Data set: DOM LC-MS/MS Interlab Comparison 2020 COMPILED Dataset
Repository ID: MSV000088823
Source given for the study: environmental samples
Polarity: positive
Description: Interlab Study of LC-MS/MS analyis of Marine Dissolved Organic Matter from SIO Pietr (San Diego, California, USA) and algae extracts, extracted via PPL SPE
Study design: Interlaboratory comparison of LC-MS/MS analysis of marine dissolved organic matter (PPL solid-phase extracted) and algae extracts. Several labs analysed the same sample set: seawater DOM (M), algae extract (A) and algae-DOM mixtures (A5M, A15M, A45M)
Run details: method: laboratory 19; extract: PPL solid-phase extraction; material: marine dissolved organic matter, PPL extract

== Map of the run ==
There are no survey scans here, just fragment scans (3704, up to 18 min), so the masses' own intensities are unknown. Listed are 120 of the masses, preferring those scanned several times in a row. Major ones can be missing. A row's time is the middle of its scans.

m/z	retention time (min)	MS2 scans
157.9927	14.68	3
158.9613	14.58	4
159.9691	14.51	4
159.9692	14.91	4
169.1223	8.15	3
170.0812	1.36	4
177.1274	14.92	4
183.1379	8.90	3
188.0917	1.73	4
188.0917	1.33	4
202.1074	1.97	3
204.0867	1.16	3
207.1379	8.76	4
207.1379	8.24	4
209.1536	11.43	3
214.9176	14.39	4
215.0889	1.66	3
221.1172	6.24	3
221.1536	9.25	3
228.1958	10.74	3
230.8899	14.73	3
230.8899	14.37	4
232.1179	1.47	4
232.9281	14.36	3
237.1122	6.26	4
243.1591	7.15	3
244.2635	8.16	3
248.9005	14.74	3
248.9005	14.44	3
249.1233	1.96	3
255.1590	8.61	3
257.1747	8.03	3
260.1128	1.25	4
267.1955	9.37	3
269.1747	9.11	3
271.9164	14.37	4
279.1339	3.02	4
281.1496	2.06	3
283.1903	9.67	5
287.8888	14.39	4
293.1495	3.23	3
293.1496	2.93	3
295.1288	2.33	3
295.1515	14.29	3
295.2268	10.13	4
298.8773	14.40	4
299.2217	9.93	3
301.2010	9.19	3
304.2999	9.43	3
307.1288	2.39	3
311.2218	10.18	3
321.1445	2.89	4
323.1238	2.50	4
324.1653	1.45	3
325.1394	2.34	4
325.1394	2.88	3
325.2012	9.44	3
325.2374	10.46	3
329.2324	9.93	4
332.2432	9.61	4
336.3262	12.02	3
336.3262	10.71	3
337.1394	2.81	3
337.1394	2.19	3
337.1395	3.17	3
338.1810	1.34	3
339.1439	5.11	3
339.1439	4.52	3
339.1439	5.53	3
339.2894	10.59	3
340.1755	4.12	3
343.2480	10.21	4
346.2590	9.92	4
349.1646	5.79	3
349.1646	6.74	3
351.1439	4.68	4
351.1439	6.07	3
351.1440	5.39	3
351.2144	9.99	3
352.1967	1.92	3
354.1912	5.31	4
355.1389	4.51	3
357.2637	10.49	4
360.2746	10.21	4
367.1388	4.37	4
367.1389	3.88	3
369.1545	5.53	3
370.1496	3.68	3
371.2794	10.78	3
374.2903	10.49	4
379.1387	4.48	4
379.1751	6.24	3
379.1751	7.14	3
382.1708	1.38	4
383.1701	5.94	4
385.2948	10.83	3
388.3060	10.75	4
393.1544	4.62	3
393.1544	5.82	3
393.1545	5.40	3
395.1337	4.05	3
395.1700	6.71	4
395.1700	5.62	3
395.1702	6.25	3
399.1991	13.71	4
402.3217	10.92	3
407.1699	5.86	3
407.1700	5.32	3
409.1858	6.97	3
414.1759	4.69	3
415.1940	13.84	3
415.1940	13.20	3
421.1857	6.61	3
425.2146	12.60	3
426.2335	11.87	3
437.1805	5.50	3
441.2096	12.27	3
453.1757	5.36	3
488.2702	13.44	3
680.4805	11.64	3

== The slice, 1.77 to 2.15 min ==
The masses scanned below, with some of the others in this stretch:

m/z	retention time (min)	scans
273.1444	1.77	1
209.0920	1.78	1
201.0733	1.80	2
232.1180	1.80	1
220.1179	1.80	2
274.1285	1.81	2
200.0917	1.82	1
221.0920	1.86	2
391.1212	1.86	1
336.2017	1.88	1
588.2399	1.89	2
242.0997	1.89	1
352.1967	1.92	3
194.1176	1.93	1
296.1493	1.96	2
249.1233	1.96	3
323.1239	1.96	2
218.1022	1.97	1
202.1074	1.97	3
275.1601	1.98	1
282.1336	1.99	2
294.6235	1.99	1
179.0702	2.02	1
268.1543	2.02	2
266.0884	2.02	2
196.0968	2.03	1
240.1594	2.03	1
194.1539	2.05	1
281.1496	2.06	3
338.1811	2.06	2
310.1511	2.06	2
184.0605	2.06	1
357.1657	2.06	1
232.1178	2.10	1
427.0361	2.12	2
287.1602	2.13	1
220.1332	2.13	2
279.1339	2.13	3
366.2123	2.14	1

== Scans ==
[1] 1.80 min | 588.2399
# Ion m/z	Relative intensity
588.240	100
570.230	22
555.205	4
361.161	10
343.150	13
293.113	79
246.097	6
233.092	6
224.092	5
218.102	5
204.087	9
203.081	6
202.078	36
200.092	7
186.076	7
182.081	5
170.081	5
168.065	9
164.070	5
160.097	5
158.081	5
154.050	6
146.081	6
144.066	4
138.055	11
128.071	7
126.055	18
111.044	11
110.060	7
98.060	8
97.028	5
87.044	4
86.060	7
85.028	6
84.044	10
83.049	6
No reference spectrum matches. Ranked ion formulas (unconfirmed): C25H38N3O13+, score 0.40. Precursor loses H2O to 570.230. By mass alone: 168.065 C8H10NO3+, 138.055 C7H8NO2+, 126.055 C6H8NO2+, 111.044 C6H7O2+, 84.044 C4H6NO+.

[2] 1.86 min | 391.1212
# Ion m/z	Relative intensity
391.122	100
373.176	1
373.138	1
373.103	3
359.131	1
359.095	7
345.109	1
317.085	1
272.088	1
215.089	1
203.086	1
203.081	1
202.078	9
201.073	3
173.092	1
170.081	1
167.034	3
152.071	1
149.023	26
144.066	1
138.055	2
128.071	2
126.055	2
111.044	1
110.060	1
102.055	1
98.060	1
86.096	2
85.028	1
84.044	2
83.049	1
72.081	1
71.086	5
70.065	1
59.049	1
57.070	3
Ion C14H24NaO11+, likely [M+Na]+ of C14H24O11; structure open. Confidence 0.86. Likely class: Organooxygen compounds. This ion alone may not settle the call.

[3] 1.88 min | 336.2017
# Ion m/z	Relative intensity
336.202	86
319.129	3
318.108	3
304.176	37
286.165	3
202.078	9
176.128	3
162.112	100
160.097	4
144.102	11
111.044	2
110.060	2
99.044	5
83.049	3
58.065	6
Assigned product ions: 304.176 C14H26NO6+, 162.112 C7H16NO3+, 144.102 C7H14NO2+. Ion C15H30NO7+, likely [M+H]+ of C15H29NO7; structure open. Confidence 0.75.

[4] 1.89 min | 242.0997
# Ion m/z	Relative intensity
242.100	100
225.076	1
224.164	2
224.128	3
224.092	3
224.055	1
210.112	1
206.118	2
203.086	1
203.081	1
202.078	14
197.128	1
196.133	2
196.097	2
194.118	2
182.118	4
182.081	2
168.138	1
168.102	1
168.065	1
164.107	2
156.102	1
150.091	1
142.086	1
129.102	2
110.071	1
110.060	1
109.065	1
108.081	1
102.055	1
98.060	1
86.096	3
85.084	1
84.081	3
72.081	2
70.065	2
Composition C9H17NNaO5+; not identified further. This ion alone may not settle the call.

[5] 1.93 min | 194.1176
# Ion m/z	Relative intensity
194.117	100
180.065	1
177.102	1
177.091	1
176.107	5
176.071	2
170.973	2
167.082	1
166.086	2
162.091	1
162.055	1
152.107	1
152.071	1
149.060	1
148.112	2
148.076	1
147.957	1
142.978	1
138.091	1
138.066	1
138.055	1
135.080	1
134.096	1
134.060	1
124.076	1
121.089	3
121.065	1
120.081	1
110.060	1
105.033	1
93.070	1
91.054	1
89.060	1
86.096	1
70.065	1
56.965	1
Peaks explained: 176.107 C11H14NO+, 166.086 C9H12NO2+, 148.112 C10H14N+. Ion C11H16NO2+, likely [M+H]+ of C11H15NO2; structure open. Confidence 0.81.

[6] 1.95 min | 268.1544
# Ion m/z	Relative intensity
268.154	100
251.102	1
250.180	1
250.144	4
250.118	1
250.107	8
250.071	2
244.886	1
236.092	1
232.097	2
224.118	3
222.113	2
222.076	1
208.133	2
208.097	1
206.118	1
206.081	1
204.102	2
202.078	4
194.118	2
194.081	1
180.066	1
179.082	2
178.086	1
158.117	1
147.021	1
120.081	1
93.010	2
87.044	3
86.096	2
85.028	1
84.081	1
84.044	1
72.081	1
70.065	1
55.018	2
Best ion formula, uncertain: C14H22NO4+. This scan alone may not settle the call. Confidence 0.85.
Possible structures for C14H21NO4 [M+H]+ (probability): 3,5-diethoxycarbonyl-1,4-dihydrocollidine, CCOC(=O)C1=C(C)NC(C)=C(C(=O)OCC)C1C 0.17; Aspersitin, CCC(C)C(=O)C1=C(N)C(C)(O)C(=O)C(C)=C1OC 0.06; something else 0.77

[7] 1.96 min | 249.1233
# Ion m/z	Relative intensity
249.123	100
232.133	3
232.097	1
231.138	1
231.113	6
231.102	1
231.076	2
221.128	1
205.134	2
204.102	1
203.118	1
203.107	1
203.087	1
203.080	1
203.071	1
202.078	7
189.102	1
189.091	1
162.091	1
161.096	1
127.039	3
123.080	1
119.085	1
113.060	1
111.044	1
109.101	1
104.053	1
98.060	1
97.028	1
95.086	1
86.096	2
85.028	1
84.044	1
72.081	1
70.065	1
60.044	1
Assigned product ions: 231.113 C13H15N2O2+, 205.134 C12H17N2O+, 127.039 C6H7O3+, 86.096 C5H12N+. Best ion formula, uncertain: C13H17N2O3+. Confidence 0.57.

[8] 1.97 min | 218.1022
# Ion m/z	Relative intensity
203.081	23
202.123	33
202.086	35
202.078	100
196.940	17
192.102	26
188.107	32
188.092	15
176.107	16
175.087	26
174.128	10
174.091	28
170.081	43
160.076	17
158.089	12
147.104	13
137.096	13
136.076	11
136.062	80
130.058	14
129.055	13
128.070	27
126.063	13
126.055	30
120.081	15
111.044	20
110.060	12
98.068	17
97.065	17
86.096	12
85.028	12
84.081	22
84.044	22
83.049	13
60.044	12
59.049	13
Best ion formula, uncertain: C9H16NO5+.

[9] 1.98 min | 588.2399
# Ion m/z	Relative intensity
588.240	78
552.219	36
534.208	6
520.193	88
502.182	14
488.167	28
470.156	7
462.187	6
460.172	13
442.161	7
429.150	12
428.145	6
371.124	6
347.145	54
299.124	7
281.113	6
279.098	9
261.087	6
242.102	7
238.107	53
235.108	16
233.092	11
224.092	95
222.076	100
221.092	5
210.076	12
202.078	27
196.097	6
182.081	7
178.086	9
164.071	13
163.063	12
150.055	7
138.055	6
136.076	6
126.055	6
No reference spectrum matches. Ranked ion formulas (unconfirmed): C25H38N3O13+, score 0.16. Precursor loses 2 H2O to 552.219. By mass alone: 138.055 C7H8NO2+, 136.076 C8H10NO+, 126.055 C6H8NO2+.

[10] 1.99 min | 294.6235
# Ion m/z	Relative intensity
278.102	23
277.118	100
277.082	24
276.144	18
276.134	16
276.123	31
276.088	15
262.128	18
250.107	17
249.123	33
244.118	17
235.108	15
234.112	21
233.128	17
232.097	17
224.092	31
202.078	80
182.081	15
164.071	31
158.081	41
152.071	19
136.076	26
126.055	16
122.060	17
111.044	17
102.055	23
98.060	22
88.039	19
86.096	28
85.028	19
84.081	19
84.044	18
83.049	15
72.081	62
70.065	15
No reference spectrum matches. No formula scored well. By mass alone: 88.039 C3H6NO2+, 86.096 C5H12N+, 85.028 C4H5O2+, 84.081 C5H10N+, 72.081 C4H10N+. Commonly read as 86.096 (leucine or isoleucine immonium), 84.081 (lysine or pipecolate immonium), though other structures fit.

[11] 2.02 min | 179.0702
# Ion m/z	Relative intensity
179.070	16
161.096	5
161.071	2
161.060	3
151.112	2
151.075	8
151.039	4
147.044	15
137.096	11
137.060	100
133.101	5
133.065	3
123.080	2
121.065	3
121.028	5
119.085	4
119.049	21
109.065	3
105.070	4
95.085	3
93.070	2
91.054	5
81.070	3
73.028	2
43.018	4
Assigned ions: 137.060 C8H9O2+, 119.049 C8H7O+. Composition C10H11O3+; not identified further. Confidence 1.00.

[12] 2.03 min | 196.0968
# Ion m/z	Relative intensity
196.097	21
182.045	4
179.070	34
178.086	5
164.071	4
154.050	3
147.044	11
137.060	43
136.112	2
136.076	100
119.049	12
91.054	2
Level 2: Tyrosine methyl ester | C10H13NO3 | [M+H]+ | O(C)C(=O)C(N)Cc1ccc(O)cc1. Compound class: Organic acids and derivatives > Carboxylic acids and derivatives.

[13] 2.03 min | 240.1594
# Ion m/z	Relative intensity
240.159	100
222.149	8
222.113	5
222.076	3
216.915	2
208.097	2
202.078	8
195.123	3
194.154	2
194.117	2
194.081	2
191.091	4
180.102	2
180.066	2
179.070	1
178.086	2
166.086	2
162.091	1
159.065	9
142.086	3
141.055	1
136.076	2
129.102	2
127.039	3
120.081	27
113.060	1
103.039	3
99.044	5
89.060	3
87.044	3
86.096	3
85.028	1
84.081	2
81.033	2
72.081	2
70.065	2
Fragments: 222.149 C13H20NO2+, 142.086 C7H12NO2+, 120.081 C8H10N+, 99.044 C5H7O2+. Composition C13H22NO3+; not identified further. Confidence 1.00.

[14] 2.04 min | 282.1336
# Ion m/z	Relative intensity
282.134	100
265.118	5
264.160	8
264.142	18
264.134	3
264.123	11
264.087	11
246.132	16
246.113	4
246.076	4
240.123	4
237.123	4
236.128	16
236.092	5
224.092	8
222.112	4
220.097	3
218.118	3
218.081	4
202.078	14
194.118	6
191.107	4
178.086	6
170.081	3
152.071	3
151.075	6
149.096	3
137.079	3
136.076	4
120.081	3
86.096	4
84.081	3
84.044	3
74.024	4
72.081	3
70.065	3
Ion C14H20NO5+, likely [M+H]+ of C14H19NO5; structure open. Confidence 0.90. Likely class: Carboxylic acids and derivatives. This scan alone may not settle the call.

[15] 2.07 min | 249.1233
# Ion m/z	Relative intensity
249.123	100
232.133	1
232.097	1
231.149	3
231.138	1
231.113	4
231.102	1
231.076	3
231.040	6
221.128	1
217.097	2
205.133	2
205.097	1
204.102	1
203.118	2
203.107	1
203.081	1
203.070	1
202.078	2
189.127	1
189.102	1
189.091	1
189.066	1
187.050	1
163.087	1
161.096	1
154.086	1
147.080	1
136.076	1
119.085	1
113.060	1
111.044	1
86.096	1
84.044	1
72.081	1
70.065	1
Best ion formula, uncertain: C13H17N2O3+. This scan alone may not settle the call. Confidence 0.82.

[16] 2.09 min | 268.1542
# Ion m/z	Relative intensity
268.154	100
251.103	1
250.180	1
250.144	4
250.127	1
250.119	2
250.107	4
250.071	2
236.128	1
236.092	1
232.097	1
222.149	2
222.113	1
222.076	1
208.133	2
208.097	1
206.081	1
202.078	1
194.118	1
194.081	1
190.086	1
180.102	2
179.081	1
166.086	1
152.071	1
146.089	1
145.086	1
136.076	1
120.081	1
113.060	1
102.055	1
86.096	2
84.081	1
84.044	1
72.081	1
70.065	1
Assigned ions: 250.144 C14H20NO3+, 222.149 C13H20NO2+, 180.102 C10H14NO2+, 86.096 C5H12N+. Composition C14H22NO4+; not identified further. Confidence 0.98.

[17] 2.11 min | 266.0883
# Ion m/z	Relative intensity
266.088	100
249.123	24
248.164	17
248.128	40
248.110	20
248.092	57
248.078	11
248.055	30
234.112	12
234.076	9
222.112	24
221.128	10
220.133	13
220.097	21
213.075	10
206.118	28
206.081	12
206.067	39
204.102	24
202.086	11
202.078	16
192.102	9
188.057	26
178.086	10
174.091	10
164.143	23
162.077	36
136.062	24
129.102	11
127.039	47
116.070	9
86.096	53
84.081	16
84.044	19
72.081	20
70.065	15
Assigned product ions: 206.067 C8H8N5O2+, 188.057 C8H6N5O+, 162.077 C7H8N5+, 136.062 C5H6N5+, 127.039 C6H7O3+, 84.044 C4H6NO+. Ion C10H12N5O4+, likely [M+H]+ of C10H11N5O4; structure open.

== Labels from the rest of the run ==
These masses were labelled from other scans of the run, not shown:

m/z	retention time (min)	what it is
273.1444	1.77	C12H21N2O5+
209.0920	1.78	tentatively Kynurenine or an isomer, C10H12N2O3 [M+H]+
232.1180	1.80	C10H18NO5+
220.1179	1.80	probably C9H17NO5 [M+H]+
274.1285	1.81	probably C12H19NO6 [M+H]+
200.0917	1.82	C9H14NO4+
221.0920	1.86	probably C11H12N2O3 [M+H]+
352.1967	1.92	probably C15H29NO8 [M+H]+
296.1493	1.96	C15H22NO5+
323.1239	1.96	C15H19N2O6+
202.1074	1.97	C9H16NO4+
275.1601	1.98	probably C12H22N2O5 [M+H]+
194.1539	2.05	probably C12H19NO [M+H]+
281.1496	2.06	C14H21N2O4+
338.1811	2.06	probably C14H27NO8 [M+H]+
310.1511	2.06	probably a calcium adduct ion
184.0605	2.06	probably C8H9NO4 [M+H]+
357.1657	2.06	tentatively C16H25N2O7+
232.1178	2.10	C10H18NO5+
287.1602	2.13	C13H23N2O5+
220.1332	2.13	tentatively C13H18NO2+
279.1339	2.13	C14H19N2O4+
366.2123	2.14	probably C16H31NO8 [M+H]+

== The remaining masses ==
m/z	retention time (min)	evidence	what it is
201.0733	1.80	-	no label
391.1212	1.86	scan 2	probably C14H24O11 [M+Na]+
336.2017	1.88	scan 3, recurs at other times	probably C15H29NO7 [M+H]+ (perhaps background, or a peak's tail)
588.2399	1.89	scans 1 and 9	no label
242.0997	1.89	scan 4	probably C9H17NNaO5+
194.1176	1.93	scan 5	probably C11H15NO2 [M+H]+
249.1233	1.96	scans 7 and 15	tentatively C13H17N2O3+
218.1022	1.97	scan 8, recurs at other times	tentatively C9H16NO5+ (perhaps background, or a peak's tail)
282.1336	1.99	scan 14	probably C14H19NO5 [M+H]+
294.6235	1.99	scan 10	no label
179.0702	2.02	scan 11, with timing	probably [M+H-NH3]+ of the molecule that gives 196.0968 (putatively Tyrosine methyl ester)
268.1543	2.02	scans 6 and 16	tentatively C14H22NO4+
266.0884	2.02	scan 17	probably C10H11N5O4 [M+H]+
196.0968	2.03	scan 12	putatively Tyrosine methyl ester, C10H13NO3 [M+H]+
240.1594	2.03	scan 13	C13H22NO3+
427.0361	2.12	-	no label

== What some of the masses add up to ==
- At 2.03 min, 2 masses probably come from one molecule, putatively Tyrosine methyl ester (C10H13NO3): 196.0968 [M+H]+ and 179.0702 [M+H-NH3]+.